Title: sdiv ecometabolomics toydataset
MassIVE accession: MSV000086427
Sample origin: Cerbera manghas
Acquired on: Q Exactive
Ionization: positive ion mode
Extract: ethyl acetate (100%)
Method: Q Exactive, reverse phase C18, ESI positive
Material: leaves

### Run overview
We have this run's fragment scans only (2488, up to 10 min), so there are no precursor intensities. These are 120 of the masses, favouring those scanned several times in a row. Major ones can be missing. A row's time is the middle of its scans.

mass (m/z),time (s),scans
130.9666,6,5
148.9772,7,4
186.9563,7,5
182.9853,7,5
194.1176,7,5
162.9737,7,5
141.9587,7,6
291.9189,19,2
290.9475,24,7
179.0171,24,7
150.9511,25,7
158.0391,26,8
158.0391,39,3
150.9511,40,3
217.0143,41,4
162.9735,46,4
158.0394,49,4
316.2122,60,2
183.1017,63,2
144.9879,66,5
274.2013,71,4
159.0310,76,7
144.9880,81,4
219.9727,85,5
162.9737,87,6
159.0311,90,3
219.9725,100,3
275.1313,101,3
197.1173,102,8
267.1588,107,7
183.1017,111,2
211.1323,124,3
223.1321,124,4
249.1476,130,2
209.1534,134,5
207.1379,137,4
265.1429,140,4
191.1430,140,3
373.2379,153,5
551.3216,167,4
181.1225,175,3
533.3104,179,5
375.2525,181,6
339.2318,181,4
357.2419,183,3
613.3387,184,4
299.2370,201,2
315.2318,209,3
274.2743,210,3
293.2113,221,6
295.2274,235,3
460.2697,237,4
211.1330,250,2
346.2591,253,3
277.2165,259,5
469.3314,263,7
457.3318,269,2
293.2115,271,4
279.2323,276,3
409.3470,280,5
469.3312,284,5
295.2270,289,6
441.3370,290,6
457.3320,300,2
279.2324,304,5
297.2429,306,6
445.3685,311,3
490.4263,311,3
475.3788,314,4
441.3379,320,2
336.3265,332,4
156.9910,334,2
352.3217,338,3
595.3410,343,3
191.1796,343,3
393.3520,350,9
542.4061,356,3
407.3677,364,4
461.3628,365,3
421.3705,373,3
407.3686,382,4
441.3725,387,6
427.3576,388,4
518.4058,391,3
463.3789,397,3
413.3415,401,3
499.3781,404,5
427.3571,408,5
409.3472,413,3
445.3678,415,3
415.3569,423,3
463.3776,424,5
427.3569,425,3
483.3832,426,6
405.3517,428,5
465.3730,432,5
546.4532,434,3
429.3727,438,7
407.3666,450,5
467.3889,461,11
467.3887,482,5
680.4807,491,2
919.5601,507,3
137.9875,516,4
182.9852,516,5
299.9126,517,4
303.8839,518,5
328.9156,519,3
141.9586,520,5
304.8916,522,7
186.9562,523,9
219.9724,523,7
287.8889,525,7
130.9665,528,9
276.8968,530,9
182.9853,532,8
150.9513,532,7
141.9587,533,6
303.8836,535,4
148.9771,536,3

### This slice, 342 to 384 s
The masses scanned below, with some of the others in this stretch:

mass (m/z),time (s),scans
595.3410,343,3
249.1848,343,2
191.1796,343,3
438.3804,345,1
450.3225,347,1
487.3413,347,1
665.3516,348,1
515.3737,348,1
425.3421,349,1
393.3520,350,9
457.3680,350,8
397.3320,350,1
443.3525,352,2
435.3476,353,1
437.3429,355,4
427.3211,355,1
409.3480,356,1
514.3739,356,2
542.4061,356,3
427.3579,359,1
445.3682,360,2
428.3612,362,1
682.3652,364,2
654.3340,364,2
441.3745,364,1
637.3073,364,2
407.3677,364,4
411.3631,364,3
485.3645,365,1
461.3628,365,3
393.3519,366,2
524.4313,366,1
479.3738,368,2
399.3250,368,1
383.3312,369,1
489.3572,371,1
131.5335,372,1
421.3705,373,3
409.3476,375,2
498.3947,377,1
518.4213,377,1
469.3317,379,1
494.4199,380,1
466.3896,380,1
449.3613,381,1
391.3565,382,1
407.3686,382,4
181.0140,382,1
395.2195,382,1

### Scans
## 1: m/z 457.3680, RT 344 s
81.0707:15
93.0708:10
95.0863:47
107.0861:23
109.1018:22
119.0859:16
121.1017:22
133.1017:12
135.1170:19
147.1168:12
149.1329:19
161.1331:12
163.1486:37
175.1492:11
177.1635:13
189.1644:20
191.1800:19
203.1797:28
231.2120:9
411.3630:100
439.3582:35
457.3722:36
Ion C30H49O3+, likely [M+H]+ of C30H48O3; structure open. Confidence 0.97.
Fragment ions:
m/z 457.3722 precursor
m/z 439.3582 C30H47O2+ (H2O lost)
m/z 411.3630 C29H47O+ (CH2O2 lost)
m/z 231.2120 C17H27+
m/z 203.1797 C15H23+
m/z 191.1800 C14H23+
m/z 189.1644 C14H21+
m/z 177.1635 C13H21+
m/z 175.1492 C13H19+
m/z 163.1486 C12H19+
m/z 161.1331 C12H17+
m/z 149.1329 C11H17+
m/z 119.0859 C9H11+
m/z 109.1018 C8H13+
m/z 107.0861 C8H11+
m/z 95.0863 C7H11+
m/z 93.0708 C7H9+
m/z 81.0707 C6H9+

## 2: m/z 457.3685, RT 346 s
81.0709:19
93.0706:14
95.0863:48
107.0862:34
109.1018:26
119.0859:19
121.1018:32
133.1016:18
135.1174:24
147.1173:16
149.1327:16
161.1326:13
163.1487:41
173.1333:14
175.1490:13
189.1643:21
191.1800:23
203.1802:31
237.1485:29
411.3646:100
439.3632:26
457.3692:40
Ion C30H49O3+, likely [M+H]+ of C30H48O3; structure open. Confidence 0.96.
Fragment ions:
m/z 457.3692 precursor
m/z 411.3646 C29H47O+ (CH2O2 lost)
m/z 237.1485 C14H21O3+
m/z 203.1802 C15H23+
m/z 191.1800 C14H23+
m/z 189.1643 C14H21+
m/z 175.1490 C13H19+
m/z 173.1333 C13H17+
m/z 163.1487 C12H19+
m/z 161.1326 C12H17+
m/z 149.1327 C11H17+
m/z 119.0859 C9H11+
m/z 109.1018 C8H13+
m/z 107.0862 C8H11+
m/z 95.0863 C7H11+
m/z 93.0706 C7H9+
m/z 81.0709 C6H9+

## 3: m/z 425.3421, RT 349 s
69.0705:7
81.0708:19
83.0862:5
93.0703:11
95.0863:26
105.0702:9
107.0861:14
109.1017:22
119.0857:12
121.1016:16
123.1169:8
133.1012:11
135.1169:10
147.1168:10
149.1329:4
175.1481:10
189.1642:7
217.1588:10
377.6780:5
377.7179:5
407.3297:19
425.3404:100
Level 3: related to the [M+H]+ ion of a known compound, CC(=CCCC(C)C1CCC2(C)C3=CCC4C(C)(C)C(=O)CCC4(C)C3CCC12C)C(=O)O, with -CH2O (-30.0106 Da). Likely C29H44O2, observed as [M+H]+. The formula is firmer than the structure.
Fragment ions:
m/z 425.3404 precursor
m/z 407.3297 C29H43O+ (H2O lost)
m/z 217.1588 C15H21O+
m/z 189.1642 C14H21+
m/z 175.1481 C13H19+
m/z 149.1329 C11H17+
m/z 123.1169 C9H15+
m/z 119.0857 C9H11+
m/z 109.1017 C8H13+
m/z 107.0861 C8H11+
m/z 105.0702 C8H9+
m/z 95.0863 C7H11+
m/z 93.0703 C7H9+
m/z 83.0862 C6H11+
m/z 81.0708 C6H9+
m/z 69.0705 C5H9+

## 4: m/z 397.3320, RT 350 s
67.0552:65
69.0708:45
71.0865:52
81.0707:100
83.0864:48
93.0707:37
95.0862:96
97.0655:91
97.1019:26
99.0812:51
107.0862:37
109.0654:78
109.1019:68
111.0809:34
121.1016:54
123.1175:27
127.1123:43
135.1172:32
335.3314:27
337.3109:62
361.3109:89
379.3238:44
Level 3: related to FA 22:1, with +C2H2O2 (+58.0055 Da). That gives C24H44O4 ([M+H]+). The formula is firmer than the structure.
Fragment ions:
m/z 379.3238 C24H43O3+ (H2O lost)
m/z 361.3109 C24H41O2+ (2 H2O lost)
m/z 127.1123 C8H15O+
m/z 123.1175 C9H15+
m/z 111.0809 C7H11O+
m/z 109.1019 C8H13+
m/z 107.0862 C8H11+
m/z 99.0812 C6H11O+
m/z 97.1019 C7H13+
m/z 97.0655 C6H9O+
m/z 95.0862 C7H11+
m/z 93.0707 C7H9+
m/z 83.0864 C6H11+
m/z 81.0707 C6H9+
m/z 71.0865 C5H11+
m/z 69.0708 C5H9+
m/z 67.0552 C5H7+

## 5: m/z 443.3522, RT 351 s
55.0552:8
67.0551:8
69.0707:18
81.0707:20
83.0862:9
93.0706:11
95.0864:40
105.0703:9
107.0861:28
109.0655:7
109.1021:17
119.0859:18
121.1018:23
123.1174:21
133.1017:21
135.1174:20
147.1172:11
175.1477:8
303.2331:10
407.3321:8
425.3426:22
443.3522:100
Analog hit: Panaxatriol | CC1(C)CCCC(C)(C2CCC3(C)C2C(O)CC2C4(C)CCC(O)C(C)(C)C4C(O)CC23C)O1 | [M+H-H2O]+ | delta -16.0313 | -CH4. That gives C29H47O3+. The formula is firmer than the structure.
Fragment ions:
m/z 443.3522 precursor
m/z 425.3426 C29H45O2+ (H2O lost)
m/z 407.3321 C29H43O+ (2 H2O lost)
m/z 175.1477 C13H19+
m/z 123.1174 C9H15+
m/z 119.0859 C9H11+
m/z 109.1021 C8H13+
m/z 109.0655 C7H9O+
m/z 107.0861 C8H11+
m/z 105.0703 C8H9+
m/z 95.0864 C7H11+
m/z 93.0706 C7H9+
m/z 83.0862 C6H11+
m/z 81.0707 C6H9+
m/z 69.0707 C5H9+
m/z 67.0551 C5H7+

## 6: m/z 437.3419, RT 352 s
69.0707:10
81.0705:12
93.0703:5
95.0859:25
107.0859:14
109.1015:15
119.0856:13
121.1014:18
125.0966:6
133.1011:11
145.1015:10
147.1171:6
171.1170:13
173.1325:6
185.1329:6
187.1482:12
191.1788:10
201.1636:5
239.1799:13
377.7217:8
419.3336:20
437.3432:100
Composition C30H45O2+; not identified further. Confidence 0.99.
Fragment ions:
m/z 437.3432 precursor
m/z 419.3336 C30H43O+ (H2O lost)
m/z 239.1799 C18H23+
m/z 201.1636 C15H21+
m/z 191.1788 C14H23+
m/z 187.1482 C14H19+
m/z 185.1329 C14H17+
m/z 173.1325 C13H17+
m/z 171.1170 C13H15+
m/z 125.0966 C8H13O+
m/z 119.0856 C9H11+
m/z 109.1015 C8H13+
m/z 107.0859 C8H11+
m/z 95.0859 C7H11+
m/z 93.0703 C7H9+
m/z 81.0705 C6H9+
m/z 69.0707 C5H9+

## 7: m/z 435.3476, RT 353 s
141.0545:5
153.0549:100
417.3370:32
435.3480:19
Composition C27H47O4+; not identified further. Confidence 1.00.
Fragment ions:
m/z 435.3480 precursor
m/z 417.3370 C27H45O3+ (H2O lost)
m/z 153.0549 C8H9O3+
m/z 141.0545 C7H9O3+

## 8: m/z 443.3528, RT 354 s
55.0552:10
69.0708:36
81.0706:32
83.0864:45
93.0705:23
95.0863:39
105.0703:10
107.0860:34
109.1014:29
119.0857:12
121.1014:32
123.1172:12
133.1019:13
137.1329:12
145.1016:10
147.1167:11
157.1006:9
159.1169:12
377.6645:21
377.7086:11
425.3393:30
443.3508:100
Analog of ergocalciferol (C=C1CCC(O)CC1=CC=C1CCCC2(C)C1CCC2C(C)C=CC(C)C(C)C); mass difference +46.0055, +CH2O2. Likely C29H46O3, observed as [M+H]+. The formula is firmer than the structure.
Fragment ions:
m/z 443.3508 precursor
m/z 159.1169 C12H15+
m/z 157.1006 C12H13+
m/z 123.1172 C9H15+
m/z 119.0857 C9H11+
m/z 109.1014 C8H13+
m/z 107.0860 C8H11+
m/z 105.0703 C8H9+
m/z 95.0863 C7H11+
m/z 93.0705 C7H9+
m/z 83.0864 C6H11+
m/z 81.0706 C6H9+
m/z 69.0708 C5H9+
m/z 55.0552 C4H7+

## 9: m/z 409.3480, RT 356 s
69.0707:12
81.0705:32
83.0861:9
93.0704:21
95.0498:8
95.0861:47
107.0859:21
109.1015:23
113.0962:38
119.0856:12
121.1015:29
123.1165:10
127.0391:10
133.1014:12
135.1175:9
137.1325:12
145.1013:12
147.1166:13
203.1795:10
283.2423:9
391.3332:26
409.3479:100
Composition C29H45O+; not identified further. Confidence 1.00.
Fragment ions:
m/z 409.3479 precursor
m/z 283.2423 C21H31+
m/z 203.1795 C15H23+
m/z 137.1325 C10H17+
m/z 123.1165 C9H15+
m/z 119.0856 C9H11+
m/z 113.0962 C7H13O+
m/z 109.1015 C8H13+
m/z 107.0859 C8H11+
m/z 95.0861 C7H11+
m/z 95.0498 C6H7O+
m/z 93.0704 C7H9+
m/z 83.0861 C6H11+
m/z 81.0705 C6H9+
m/z 69.0707 C5H9+

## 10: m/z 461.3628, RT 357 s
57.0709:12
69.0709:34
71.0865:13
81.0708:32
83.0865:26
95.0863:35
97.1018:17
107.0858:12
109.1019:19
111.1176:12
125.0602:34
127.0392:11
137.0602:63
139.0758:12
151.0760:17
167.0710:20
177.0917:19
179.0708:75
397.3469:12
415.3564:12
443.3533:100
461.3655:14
Composition C29H49O4+; not identified further. Confidence 1.00.
Fragment ions:
m/z 461.3655 precursor
m/z 443.3533 C29H47O3+ (H2O lost)
m/z 415.3564 C28H47O2+ (CH2O2 lost)
m/z 397.3469 C28H45O+ (CH2O2 + H2O lost)
m/z 179.0708 C10H11O3+
m/z 177.0917 C11H13O2+
m/z 167.0710 C9H11O3+
m/z 151.0760 C9H11O2+
m/z 139.0758 C8H11O2+
m/z 137.0602 C8H9O2+
m/z 127.0392 C6H7O3+
m/z 125.0602 C7H9O2+
m/z 111.1176 C8H15+
m/z 109.1019 C8H13+
m/z 107.0858 C8H11+
m/z 97.1018 C7H13+
m/z 95.0863 C7H11+
m/z 83.0865 C6H11+
m/z 81.0708 C6H9+
m/z 71.0865 C5H11+
m/z 69.0709 C5H9+
m/z 57.0709 C4H9+

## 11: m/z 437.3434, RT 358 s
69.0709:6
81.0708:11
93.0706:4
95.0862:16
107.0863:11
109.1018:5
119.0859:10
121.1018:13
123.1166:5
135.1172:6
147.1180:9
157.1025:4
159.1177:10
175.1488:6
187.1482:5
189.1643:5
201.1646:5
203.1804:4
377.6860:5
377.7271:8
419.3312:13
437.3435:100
Tentative composition C30H45O2+. Confidence 0.88.
Fragment ions:
m/z 437.3435 precursor
m/z 419.3312 C30H43O+ (H2O lost)
m/z 203.1804 C15H23+
m/z 201.1646 C15H21+
m/z 189.1643 C14H21+
m/z 187.1482 C14H19+
m/z 175.1488 C13H19+
m/z 159.1177 C12H15+
m/z 157.1025 C12H13+
m/z 123.1166 C9H15+
m/z 119.0859 C9H11+
m/z 109.1018 C8H13+
m/z 107.0863 C8H11+
m/z 95.0862 C7H11+
m/z 93.0706 C7H9+
m/z 81.0708 C6H9+
m/z 69.0709 C5H9+

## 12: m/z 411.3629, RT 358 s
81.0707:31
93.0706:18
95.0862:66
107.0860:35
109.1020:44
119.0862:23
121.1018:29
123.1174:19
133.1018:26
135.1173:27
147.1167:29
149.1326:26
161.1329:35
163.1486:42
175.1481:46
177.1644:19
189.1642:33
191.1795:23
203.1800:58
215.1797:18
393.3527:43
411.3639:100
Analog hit: Katonic acid methyl ester | COC(=O)C1(C)CCC2(C)CCC3(C)C(=CCC4C5(C)CCC(O)C(C)(C)C5CCC43C)C2C1 | [M+H-H2O]+ | delta -42.0106 | -C2H2O. Ion formula C29H47O+. The scaffold is a hypothesis.
Fragment ions:
m/z 411.3639 precursor
m/z 393.3527 C29H45+ (H2O lost)
m/z 215.1797 C16H23+
m/z 203.1800 C15H23+
m/z 191.1795 C14H23+
m/z 189.1642 C14H21+
m/z 177.1644 C13H21+
m/z 175.1481 C13H19+
m/z 163.1486 C12H19+
m/z 161.1329 C12H17+
m/z 149.1326 C11H17+
m/z 123.1174 C9H15+
m/z 119.0862 C9H11+
m/z 109.1020 C8H13+
m/z 107.0860 C8H11+
m/z 95.0862 C7H11+
m/z 93.0706 C7H9+
m/z 81.0707 C6H9+

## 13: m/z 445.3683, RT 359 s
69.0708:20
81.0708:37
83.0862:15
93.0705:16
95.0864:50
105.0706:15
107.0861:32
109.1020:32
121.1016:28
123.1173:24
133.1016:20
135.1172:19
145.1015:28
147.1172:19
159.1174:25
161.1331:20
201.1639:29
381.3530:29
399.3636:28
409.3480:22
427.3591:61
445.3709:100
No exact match. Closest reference: Panaxadiol, CC1(C)CCCC(C)(C2CCC3(C)C2C(O)CC2C4(C)CCC(O)C(C)(C)C4CCC23C)O1 ([M+H]+ 461.3989), shifted by -16.0313 (-CH4). That gives C29H48O3 ([M+H]+). The link is tentative.
Fragment ions:
m/z 445.3709 precursor
m/z 427.3591 C29H47O2+ (H2O lost)
m/z 409.3480 C29H45O+ (2 H2O lost)
m/z 201.1639 C15H21+
m/z 161.1331 C12H17+
m/z 159.1174 C12H15+
m/z 123.1173 C9H15+
m/z 109.1020 C8H13+
m/z 107.0861 C8H11+
m/z 105.0706 C8H9+
m/z 95.0864 C7H11+
m/z 93.0705 C7H9+
m/z 83.0862 C6H11+
m/z 81.0708 C6H9+
m/z 69.0708 C5H9+

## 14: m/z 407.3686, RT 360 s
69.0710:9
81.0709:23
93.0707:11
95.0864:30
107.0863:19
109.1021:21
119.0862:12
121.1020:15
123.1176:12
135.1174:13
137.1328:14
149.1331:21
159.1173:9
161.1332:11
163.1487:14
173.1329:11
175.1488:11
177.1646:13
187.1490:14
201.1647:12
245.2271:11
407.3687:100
Composition C30H47+; not identified further. Confidence 0.97.
Fragment ions:
m/z 407.3687 precursor
m/z 245.2271 C18H29+
m/z 201.1647 C15H21+
m/z 187.1490 C14H19+
m/z 177.1646 C13H21+
m/z 175.1488 C13H19+
m/z 173.1329 C13H17+
m/z 163.1487 C12H19+
m/z 161.1332 C12H17+
m/z 159.1173 C12H15+
m/z 149.1331 C11H17+
m/z 137.1328 C10H17+
m/z 123.1176 C9H15+
m/z 119.0862 C9H11+
m/z 109.1021 C8H13+
m/z 107.0863 C8H11+
m/z 95.0864 C7H11+
m/z 93.0707 C7H9+
m/z 81.0709 C6H9+
m/z 69.0710 C5H9+

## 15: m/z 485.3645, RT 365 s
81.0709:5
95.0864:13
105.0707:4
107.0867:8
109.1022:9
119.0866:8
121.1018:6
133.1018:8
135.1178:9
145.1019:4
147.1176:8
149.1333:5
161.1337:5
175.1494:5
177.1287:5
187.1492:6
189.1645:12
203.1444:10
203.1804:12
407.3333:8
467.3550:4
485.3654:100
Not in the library, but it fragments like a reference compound (CC(=O)OC(C)(C)C1CCC(C)(C2CCC3(C)C2CCC2C4(C)CCC(=O)C(C)(C)C4CCC23C)O1) offset by -16.0313 = -CH4. That gives C31H48O4 ([M+H]+). The scaffold is a hypothesis.
Fragment ions:
m/z 485.3654 precursor
m/z 467.3550 C31H47O3+ (H2O lost)
m/z 407.3333 C29H43O+ (C2H6O3 lost)
m/z 203.1804 C15H23+
m/z 203.1444 C14H19O+
m/z 189.1645 C14H21+
m/z 187.1492 C14H19+
m/z 177.1287 C12H17O+
m/z 175.1494 C13H19+
m/z 161.1337 C12H17+
m/z 149.1333 C11H17+
m/z 119.0866 C9H11+
m/z 109.1022 C8H13+
m/z 107.0867 C8H11+
m/z 105.0707 C8H9+
m/z 95.0864 C7H11+
m/z 81.0709 C6H9+

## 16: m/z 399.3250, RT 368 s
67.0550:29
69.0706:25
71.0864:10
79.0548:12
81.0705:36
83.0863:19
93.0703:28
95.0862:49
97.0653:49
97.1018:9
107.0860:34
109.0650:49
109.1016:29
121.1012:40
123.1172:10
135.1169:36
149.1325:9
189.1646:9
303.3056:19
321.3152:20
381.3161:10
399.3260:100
Composition C27H43O2+; not identified further. Confidence 1.00. Class: Steroids and steroid derivatives.
Fragment ions:
m/z 399.3260 precursor
m/z 381.3161 C27H41O+ (H2O lost)
m/z 303.3056 C22H39+ (C5H4O2 lost)
m/z 189.1646 C14H21+
m/z 149.1325 C11H17+
m/z 123.1172 C9H15+
m/z 109.1016 C8H13+
m/z 109.0650 C7H9O+
m/z 107.0860 C8H11+
m/z 97.1018 C7H13+
m/z 97.0653 C6H9O+
m/z 95.0862 C7H11+
m/z 93.0703 C7H9+
m/z 83.0863 C6H11+
m/z 81.0705 C6H9+
m/z 79.0548 C6H7+
m/z 71.0864 C5H11+
m/z 69.0706 C5H9+
m/z 67.0550 C5H7+

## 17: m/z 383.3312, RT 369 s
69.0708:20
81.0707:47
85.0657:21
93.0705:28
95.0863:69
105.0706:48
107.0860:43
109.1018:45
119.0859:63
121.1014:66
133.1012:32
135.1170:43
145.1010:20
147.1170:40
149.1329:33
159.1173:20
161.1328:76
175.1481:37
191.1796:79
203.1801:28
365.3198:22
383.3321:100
Composition C27H43O+; not identified further. Confidence 1.00.
Fragment ions:
m/z 383.3321 precursor
m/z 365.3198 C27H41+ (H2O lost)
m/z 203.1801 C15H23+
m/z 191.1796 C14H23+
m/z 175.1481 C13H19+
m/z 161.1328 C12H17+
m/z 159.1173 C12H15+
m/z 149.1329 C11H17+
m/z 119.0859 C9H11+
m/z 109.1018 C8H13+
m/z 107.0860 C8H11+
m/z 105.0706 C8H9+
m/z 95.0863 C7H11+
m/z 93.0705 C7H9+
m/z 85.0657 C5H9O+
m/z 81.0707 C6H9+
m/z 69.0708 C5H9+

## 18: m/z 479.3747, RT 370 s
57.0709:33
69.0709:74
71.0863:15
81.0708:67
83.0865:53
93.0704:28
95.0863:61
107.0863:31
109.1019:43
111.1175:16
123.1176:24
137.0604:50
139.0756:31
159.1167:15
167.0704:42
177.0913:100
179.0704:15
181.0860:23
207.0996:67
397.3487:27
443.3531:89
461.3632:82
Composition C29H51O5+; not identified further. Confidence 0.98.
Fragment ions:
m/z 461.3632 C29H49O4+ (H2O lost)
m/z 443.3531 C29H47O3+ (2 H2O lost)
m/z 397.3487 C28H45O+
m/z 181.0860 C10H13O3+
m/z 179.0704 C10H11O3+
m/z 177.0913 C11H13O2+
m/z 167.0704 C9H11O3+
m/z 159.1167 C12H15+
m/z 139.0756 C8H11O2+
m/z 137.0604 C8H9O2+
m/z 123.1176 C9H15+
m/z 111.1175 C8H15+
m/z 109.1019 C8H13+
m/z 107.0863 C8H11+
m/z 95.0863 C7H11+
m/z 93.0704 C7H9+
m/z 83.0865 C6H11+
m/z 81.0708 C6H9+
m/z 71.0863 C5H11+
m/z 69.0709 C5H9+
m/z 57.0709 C4H9+

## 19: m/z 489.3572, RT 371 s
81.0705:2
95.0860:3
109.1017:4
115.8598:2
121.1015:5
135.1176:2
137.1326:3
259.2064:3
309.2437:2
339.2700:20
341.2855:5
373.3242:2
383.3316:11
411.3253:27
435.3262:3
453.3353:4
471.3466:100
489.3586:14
Composition C30H49O5+; not identified further. Confidence 1.00.
Fragment ions:
m/z 489.3586 precursor
m/z 471.3466 C30H47O4+ (H2O lost)
m/z 411.3253 C28H43O2+ (C2H6O3 lost)
m/z 383.3316 C27H43O+
m/z 341.2855 C24H37O+
m/z 339.2700 C24H35O+
m/z 109.1017 C8H13+

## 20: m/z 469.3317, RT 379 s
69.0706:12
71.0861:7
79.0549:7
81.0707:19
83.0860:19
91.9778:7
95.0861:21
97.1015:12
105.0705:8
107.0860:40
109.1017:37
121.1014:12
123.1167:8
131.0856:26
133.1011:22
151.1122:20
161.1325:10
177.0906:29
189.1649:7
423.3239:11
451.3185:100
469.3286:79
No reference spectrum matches. Tentative formulas, best first: C22H49N2O6S+, score 0.25. Fragments with one fitting formula: 161.1325 C12H17+, 131.0856 C10H11+, 123.1167 C9H15+, 109.1017 C8H13+, 107.0860 C8H11+, 105.0705 C8H9+, 97.1015 C7H13+, 95.0861 C7H11+, 83.0860 C6H11+, 81.0707 C6H9+, 79.0549 C6H7+, 71.0861 C5H11+, 69.0706 C5H9+.

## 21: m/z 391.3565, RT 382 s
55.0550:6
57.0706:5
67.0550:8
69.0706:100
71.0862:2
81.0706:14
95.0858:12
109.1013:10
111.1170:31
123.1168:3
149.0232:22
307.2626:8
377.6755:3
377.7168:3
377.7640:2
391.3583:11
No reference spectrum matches. Tentative formulas, best first: C26H47O2+, score 0.83. Assuming C26H47O2+: peaks explained: 307.2626 C20H35O2+, 111.1170 C8H15+, 109.1013 C8H13+, 95.0858 C7H11+, 81.0706 C6H9+, 69.0706 C5H9+, 67.0550 C5H7+, 57.0706 C4H9+, 55.0550 C4H7+.

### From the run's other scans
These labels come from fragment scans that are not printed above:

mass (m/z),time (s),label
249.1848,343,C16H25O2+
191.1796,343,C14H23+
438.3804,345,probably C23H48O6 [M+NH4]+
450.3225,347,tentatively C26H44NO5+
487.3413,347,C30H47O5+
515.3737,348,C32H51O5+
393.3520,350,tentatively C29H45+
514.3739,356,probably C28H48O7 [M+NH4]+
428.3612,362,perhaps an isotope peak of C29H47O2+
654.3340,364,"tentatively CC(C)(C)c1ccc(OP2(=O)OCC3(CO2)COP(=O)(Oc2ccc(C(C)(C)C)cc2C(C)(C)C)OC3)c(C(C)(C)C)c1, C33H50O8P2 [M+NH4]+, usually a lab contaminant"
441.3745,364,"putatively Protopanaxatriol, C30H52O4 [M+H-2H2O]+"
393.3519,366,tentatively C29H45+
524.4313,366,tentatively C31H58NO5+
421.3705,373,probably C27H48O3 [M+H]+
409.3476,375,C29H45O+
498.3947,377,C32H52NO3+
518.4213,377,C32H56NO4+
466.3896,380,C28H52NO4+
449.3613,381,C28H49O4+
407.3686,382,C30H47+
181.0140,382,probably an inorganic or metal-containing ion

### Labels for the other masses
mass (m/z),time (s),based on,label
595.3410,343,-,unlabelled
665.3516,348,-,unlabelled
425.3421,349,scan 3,probably C29H44O2 [M+H]+
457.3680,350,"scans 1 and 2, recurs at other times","probably C30H48O3 [M+H]+ (perhaps background, or a peak's tail)"
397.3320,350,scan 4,probably C24H44O4 [M+H]+
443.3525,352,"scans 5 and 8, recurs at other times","probably C29H46O3 [M+H]+ (perhaps background, or a peak's tail)"
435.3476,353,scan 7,C27H47O4+
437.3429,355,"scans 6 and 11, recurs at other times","C30H45O2+ (perhaps background, or a peak's tail)"
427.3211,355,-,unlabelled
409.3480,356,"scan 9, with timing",probably [M+H-2H2O]+ of the molecule that gives 445.3682 (C29H48O3)
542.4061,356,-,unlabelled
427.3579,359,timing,probably [M+H-H2O]+ of the molecule that gives 445.3682 (C29H48O3)
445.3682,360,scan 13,probably C29H48O3 [M+H]+
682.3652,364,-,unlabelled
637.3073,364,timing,"probably [M+H]+ of the molecule that gives 654.3340 (C33H50O8P2), usually a lab contaminant"
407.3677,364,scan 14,C30H47+
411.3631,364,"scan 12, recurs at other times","C29H47O+ (perhaps background, or a peak's tail)"
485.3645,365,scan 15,probably C31H48O4 [M+H]+
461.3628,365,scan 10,C29H49O4+
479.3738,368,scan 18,C29H51O5+
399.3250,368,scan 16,C27H43O2+
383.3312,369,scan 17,C27H43O+
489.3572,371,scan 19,C30H49O5+
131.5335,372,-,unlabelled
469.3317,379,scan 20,unlabelled
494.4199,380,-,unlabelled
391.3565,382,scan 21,unlabelled
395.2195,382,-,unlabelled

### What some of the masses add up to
- At 360 s, 3 masses probably come from one molecule, C29H48O3: 445.3682 [M+H]+, 427.3579 [M+H-H2O]+ and 409.3480 [M+H-2H2O]+.
- At 364 s, 2 masses probably come from one molecule, tentatively CC(C)(C)c1ccc(OP2(=O)OCC3(CO2)COP(=O)(Oc2ccc(C(C)(C)C)cc2C(C)(C)C)OC3)c(C(C)(C)C)c1 (C33H50O8P2), usually a lab contaminant: 654.3340 [M+NH4]+ and 637.3073 [M+H]+.